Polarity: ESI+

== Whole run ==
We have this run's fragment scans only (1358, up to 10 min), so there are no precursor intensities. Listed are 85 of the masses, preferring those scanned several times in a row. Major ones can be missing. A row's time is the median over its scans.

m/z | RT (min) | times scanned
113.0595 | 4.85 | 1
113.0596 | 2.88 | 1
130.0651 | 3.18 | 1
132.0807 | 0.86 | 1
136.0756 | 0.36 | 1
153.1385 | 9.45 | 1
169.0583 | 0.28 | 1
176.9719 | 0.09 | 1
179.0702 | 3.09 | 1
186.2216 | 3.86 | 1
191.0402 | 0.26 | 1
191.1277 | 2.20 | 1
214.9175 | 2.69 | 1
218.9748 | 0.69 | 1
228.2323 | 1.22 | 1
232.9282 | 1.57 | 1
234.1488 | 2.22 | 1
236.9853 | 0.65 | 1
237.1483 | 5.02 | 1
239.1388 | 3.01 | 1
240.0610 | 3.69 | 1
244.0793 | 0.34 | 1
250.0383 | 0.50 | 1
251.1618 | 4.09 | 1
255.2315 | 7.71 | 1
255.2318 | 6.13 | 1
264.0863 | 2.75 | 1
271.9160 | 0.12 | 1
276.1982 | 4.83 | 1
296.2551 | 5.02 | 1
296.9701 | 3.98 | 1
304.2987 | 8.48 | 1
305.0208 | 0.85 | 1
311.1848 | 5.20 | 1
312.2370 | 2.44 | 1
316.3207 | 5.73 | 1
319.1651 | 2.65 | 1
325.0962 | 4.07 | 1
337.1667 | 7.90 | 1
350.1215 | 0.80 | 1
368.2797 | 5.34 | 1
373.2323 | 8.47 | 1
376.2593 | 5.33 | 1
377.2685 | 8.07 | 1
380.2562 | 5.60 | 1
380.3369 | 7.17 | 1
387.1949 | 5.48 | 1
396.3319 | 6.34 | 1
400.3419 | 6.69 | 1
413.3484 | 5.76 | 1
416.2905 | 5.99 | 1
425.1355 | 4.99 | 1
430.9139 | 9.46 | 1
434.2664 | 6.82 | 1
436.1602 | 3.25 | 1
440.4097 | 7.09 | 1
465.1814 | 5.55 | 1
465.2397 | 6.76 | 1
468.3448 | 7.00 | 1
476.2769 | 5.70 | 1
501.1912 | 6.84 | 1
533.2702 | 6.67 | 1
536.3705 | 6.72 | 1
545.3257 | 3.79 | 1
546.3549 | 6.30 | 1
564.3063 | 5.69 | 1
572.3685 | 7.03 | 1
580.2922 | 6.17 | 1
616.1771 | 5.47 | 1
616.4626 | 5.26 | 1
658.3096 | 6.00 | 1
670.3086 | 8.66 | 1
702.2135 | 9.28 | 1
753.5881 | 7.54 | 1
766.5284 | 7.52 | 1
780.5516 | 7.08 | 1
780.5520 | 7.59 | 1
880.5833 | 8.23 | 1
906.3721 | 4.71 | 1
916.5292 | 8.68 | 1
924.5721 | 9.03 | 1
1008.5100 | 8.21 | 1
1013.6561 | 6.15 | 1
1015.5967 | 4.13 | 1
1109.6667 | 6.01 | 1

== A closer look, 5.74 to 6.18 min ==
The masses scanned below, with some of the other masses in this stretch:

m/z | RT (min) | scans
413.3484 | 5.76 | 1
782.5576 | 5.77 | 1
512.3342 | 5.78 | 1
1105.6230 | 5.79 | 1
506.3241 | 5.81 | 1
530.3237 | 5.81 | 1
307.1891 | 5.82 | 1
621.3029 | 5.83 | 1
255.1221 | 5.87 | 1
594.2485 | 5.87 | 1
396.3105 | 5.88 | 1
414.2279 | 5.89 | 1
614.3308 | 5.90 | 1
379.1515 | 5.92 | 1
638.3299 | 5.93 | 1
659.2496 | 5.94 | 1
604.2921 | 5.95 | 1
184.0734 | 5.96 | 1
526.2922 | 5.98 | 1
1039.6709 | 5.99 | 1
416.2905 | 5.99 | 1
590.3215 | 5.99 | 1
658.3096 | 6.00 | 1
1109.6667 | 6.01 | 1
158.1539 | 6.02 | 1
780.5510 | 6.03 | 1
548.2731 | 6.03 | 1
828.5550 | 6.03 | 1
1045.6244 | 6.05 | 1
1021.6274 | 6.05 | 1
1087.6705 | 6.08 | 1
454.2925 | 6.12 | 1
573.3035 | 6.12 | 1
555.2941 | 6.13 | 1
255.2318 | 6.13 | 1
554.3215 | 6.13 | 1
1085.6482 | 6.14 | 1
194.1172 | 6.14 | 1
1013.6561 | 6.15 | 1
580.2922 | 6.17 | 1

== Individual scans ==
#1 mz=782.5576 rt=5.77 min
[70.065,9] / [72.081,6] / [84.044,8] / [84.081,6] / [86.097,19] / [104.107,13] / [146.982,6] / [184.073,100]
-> Ion formula probably C42H80NNaO8P+. The selected precursor is its M+2 isotope peak.

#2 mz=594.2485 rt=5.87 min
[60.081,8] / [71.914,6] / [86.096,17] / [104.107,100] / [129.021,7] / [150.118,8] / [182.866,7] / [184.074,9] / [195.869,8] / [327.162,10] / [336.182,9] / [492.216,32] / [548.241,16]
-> Candidate ion formulas, none certain: C36H36NO7+, score 0.73. Under C36H36NO7+: peaks explained: 548.241 C35H34NO5+, 492.216 C32H30NO4+, 336.182 C18H26NO5+, 104.107 C5H14NO+, 86.096 C5H12N+, 60.081 C3H10N+. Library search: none.

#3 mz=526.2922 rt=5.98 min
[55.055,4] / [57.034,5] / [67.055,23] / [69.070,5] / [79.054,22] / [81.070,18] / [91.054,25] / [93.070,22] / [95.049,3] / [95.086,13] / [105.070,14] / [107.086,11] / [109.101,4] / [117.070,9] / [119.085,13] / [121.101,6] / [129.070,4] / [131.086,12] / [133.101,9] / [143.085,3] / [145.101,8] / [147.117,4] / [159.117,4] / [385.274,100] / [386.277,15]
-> Lipid: LPE 22:6 (C27H44NO7P, [M+H]+).
Fragment ions:
  57.034 = C3H5O+
  67.055 = C5H7+
  69.070 = C5H9+
  79.054 = C6H7+
  81.070 = C6H9+
  91.054 = C7H7+
  93.070 = C7H9+
  95.086 = C7H11+
  105.070 = C8H9+
  107.086 = C8H11+
  117.070 = C9H9+
  119.085 = C9H11+
  121.101 = C9H13+
  131.086 = C10H11+
  133.101 = C10H13+
  145.101 = C11H13+
  385.274 = C25H37O3+ (loss of C2H8NO4P)

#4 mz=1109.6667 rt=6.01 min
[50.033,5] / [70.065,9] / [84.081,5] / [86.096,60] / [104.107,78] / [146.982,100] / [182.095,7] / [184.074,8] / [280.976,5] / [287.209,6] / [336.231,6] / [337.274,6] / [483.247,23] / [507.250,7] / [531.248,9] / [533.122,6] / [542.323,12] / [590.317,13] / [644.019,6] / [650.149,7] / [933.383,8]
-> Low-mass fragments fit 104.107 C5H14NO+, 86.096 C5H12N+, 84.081 C5H10N+, 70.065 C4H8N+. Possible markers: 104.107 (choline). Formula: undetermined. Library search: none.

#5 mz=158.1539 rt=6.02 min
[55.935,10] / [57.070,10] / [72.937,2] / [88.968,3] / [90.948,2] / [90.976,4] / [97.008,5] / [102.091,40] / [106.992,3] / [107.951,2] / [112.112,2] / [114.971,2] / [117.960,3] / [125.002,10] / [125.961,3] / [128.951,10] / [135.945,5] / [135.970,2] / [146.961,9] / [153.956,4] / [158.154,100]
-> Likely formula C9H19NO ([M+H]+, ion C9H20NO+).

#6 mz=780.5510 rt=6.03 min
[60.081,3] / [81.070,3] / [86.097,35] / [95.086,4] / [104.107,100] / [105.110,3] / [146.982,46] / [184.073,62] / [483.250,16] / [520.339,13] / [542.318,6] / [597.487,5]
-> Likely formula C44H80NO9P ([M+H-H2O]+, ion C44H79NO8P+).
Fragment ions:
  86.097 = C5H12N+
  104.107 = C5H14NO+
  184.073 = C5H15NO4P+
  483.250 = C25H40O7P+
  520.339 = C26H51NO7P+

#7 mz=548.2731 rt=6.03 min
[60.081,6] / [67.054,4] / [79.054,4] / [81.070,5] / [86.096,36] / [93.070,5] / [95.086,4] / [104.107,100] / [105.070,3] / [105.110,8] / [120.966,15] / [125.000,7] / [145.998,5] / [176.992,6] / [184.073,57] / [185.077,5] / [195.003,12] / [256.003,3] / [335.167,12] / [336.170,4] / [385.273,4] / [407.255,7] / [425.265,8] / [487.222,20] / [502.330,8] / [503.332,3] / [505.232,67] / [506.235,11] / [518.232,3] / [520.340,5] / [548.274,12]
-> Elutes with scan 3, and together they fit one molecule, C27H44NO7P, as [M+H]+ there and [M+Na]+ here. The ion is then C27H44NNaO7P+.
Fragment ions:
  60.081 = C3H10N+
  67.054 = C5H7+
  79.054 = C6H7+
  81.070 = C6H9+
  86.096 = C5H12N+
  93.070 = C7H9+
  104.107 = C5H14NO+
  145.998 = C2H6NNaO3P+
  176.992 = C3H7NaO5P+
  195.003 = C3H9NaO6P+
  385.273 = C25H37O3+ (loss of C2H7NNaO4P)
  407.255 = C25H36NaO3+ (loss of C2H8NO4P)
  487.222 = C25H37NaO6P+ (loss of C2H7NO)
  505.232 = C25H39NaO7P+ (loss of C2H5N)
  548.274 = precursor

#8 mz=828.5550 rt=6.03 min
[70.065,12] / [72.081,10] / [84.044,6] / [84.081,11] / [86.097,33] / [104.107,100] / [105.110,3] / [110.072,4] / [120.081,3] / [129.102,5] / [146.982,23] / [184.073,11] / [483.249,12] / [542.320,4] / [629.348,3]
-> Probably PC 38:6, C46H80NO8P, as [M+Na]+. A better scan would help confirm this.
Fragment ions:
  70.065 = C4H8N+
  72.081 = C4H10N+
  84.044 = C4H6NO+
  84.081 = C5H10N+
  86.097 = C5H12N+
  104.107 = C5H14NO+
  146.982 = C2H5NaO4P+

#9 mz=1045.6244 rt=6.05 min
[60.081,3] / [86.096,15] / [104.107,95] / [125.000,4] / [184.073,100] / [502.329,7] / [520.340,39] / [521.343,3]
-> Low-mass fragments fit 104.107 C5H14NO+, 86.096 C5H12N+. Possible markers: 104.107 (choline). Formula: undetermined. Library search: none.

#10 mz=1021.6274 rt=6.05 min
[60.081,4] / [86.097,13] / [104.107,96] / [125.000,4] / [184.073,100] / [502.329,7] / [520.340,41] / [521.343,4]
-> Low-mass fragments fit 104.107 C5H14NO+, 86.097 C5H12N+. Possible markers: 104.107 (choline). Formula: undetermined. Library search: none.

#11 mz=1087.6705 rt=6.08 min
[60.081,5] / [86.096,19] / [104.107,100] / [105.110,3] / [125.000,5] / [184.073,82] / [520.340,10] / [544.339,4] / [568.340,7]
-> Ion formula probably C56H101N2O14P2+.
Fragment ions:
  60.081 = C3H10N+
  86.096 = C5H12N+
  104.107 = C5H14NO+
  125.000 = C2H6O4P+
  184.073 = C5H15NO4P+

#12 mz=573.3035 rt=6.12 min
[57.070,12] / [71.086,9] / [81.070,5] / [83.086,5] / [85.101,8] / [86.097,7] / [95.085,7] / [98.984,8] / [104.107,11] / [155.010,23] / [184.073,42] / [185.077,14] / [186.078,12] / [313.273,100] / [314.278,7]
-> Low-mass fragments fit 104.107 C5H14NO+, 95.085 C7H11+, 86.097 C5H12N+, 85.101 C6H13+, 81.070 C6H9+, 71.086 C5H11+, 57.070 C4H9+. Formula: undetermined. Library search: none.

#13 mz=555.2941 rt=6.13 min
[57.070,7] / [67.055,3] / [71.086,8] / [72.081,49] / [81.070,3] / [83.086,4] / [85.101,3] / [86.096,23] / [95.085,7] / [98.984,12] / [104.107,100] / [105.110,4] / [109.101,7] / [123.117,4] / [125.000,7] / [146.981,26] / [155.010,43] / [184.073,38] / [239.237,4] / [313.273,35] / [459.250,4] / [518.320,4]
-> Low-mass fragments fit 109.101 C8H13+, 104.107 C5H14NO+, 95.085 C7H11+, 86.096 C5H12N+, 72.081 C4H10N+, 71.086 C5H11+, 57.070 C4H9+. Possible markers: 104.107 (choline). Formula: undetermined. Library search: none.

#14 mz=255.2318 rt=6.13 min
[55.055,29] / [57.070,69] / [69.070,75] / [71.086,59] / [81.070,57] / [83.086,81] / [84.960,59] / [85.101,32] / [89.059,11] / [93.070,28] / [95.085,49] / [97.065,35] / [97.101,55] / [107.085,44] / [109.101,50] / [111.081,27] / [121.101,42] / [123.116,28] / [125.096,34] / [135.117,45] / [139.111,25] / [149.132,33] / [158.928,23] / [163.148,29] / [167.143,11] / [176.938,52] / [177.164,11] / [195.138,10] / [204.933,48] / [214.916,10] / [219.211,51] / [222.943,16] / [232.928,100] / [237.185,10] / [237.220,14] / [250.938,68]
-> The ion is C16H31O2+.
Fragment ions:
  55.055 = C4H7+
  57.070 = C4H9+ (loss of C12H22O2)
  69.070 = C5H9+ (loss of C11H22O2)
  71.086 = C5H11+ (loss of C11H20O2)
  81.070 = C6H9+ (loss of C10H22O2)
  83.086 = C6H11+ (loss of C10H20O2)
  85.101 = C6H13+ (loss of C10H18O2)
  93.070 = C7H9+
  95.085 = C7H11+ (loss of C9H20O2)
  97.065 = C6H9O+ (loss of C10H22O)
  97.101 = C7H13+ (loss of C9H18O2)
  107.085 = C8H11+
  109.101 = C8H13+ (loss of C8H18O2)
  111.081 = C7H11O+ (loss of C9H20O)
  121.101 = C9H13+
  123.116 = C9H15+ (loss of C7H16O2)
  125.096 = C8H13O+ (loss of C8H18O)
  135.117 = C10H15+
  139.111 = C9H15O+ (loss of C7H16O)
  167.143 = C11H19O+ (loss of C5H12O)
  177.164 = C13H21+
  219.211 = C16H27+ (loss of 2 H2O)

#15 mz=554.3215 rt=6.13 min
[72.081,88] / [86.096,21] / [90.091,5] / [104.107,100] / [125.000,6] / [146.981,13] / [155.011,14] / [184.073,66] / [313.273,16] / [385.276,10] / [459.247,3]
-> Low-mass fragments fit 104.107 C5H14NO+, 90.091 C4H12NO+, 86.096 C5H12N+, 72.081 C4H10N+. Possible markers: 104.107 (choline). Formula: undetermined. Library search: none.

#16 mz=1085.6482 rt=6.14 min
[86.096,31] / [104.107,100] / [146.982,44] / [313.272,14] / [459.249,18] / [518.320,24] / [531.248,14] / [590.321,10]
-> Low-mass fragments fit 104.107 C5H14NO+, 86.096 C5H12N+. Possible markers: 104.107 (choline), 86.096 (leucine or isoleucine immonium). Formula: undetermined. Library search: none.

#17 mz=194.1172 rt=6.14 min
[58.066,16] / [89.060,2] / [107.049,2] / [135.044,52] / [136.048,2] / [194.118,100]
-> Tentatively (4-carboxyphenyl)methyl-trimethylazanium, C[N+](C)(C)Cc1ccc(C(=O)O)cc1 (C11H16NO2, [M]+).
Structure candidates for C11H16NO2 [M]+, most likely first:
  0.58 (4-carboxyphenyl)methyl-trimethylazanium, C[N+](C)(C)Cc1ccc(C(=O)O)cc1
  0.06 (3-carboxyphenyl)methyl-trimethylazanium, C[N+](C)(C)Cc1cccc(C(=O)O)c1
  0.36 none of these
Fragment ions:
  58.066 = C3H8N+ (loss of C8H8O2)
  135.044 = C8H7O2+ (loss of C3H9N)
  194.118 = precursor

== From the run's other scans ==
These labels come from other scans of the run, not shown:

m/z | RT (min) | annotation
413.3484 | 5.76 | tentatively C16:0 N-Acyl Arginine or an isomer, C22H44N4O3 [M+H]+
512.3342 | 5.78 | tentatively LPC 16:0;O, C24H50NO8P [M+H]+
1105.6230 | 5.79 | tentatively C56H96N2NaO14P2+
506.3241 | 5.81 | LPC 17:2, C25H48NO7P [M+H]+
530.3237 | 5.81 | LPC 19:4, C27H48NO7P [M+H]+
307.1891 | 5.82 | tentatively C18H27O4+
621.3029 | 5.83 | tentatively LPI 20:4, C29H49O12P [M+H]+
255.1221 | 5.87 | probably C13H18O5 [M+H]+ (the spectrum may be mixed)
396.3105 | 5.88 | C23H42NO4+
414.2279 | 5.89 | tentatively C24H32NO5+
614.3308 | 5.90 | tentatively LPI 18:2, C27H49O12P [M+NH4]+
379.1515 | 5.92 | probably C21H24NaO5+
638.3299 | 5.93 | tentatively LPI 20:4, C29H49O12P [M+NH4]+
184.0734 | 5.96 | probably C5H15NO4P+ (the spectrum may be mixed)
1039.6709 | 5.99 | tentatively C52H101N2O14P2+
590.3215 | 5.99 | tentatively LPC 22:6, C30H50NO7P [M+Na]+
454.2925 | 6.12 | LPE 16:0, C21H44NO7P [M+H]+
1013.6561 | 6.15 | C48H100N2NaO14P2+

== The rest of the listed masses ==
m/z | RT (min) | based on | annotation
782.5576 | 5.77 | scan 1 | perhaps an isotope peak of C42H80NNaO8P+
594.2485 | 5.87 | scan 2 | unknown
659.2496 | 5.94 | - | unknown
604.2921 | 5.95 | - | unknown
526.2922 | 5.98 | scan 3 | LPE 22:6, C27H44NO7P [M+H]+
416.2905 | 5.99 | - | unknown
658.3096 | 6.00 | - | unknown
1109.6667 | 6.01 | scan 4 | unknown
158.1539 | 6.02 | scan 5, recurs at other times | probably C9H19NO [M+H]+ (perhaps background, or a peak's tail)
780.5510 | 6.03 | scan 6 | probably C44H80NO9P [M+H-H2O]+
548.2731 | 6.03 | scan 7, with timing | probably [M+Na]+ of the molecule that gives 526.2922 (LPE 22:6)
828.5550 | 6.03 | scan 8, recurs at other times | likely PC 38:6, C46H80NO8P [M+Na]+ (perhaps background, or a peak's tail)
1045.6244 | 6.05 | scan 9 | unknown
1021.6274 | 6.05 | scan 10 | unknown
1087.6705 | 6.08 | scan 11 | tentatively C56H101N2O14P2+
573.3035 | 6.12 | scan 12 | unknown
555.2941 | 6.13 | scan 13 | unknown
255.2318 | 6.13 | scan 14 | C16H31O2+
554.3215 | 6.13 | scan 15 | unknown
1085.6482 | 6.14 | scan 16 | unknown
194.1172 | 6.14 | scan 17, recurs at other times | tentatively (4-carboxyphenyl)methyl-trimethylazanium, C11H16NO2 [M]+, usually a lab contaminant (perhaps background, or a peak's tail)
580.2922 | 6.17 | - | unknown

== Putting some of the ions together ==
- At 5.98 min, 2 masses probably come from one molecule, LPE 22:6 (C27H44NO7P): 526.2922 [M+H]+ and 548.2731 [M+Na]+.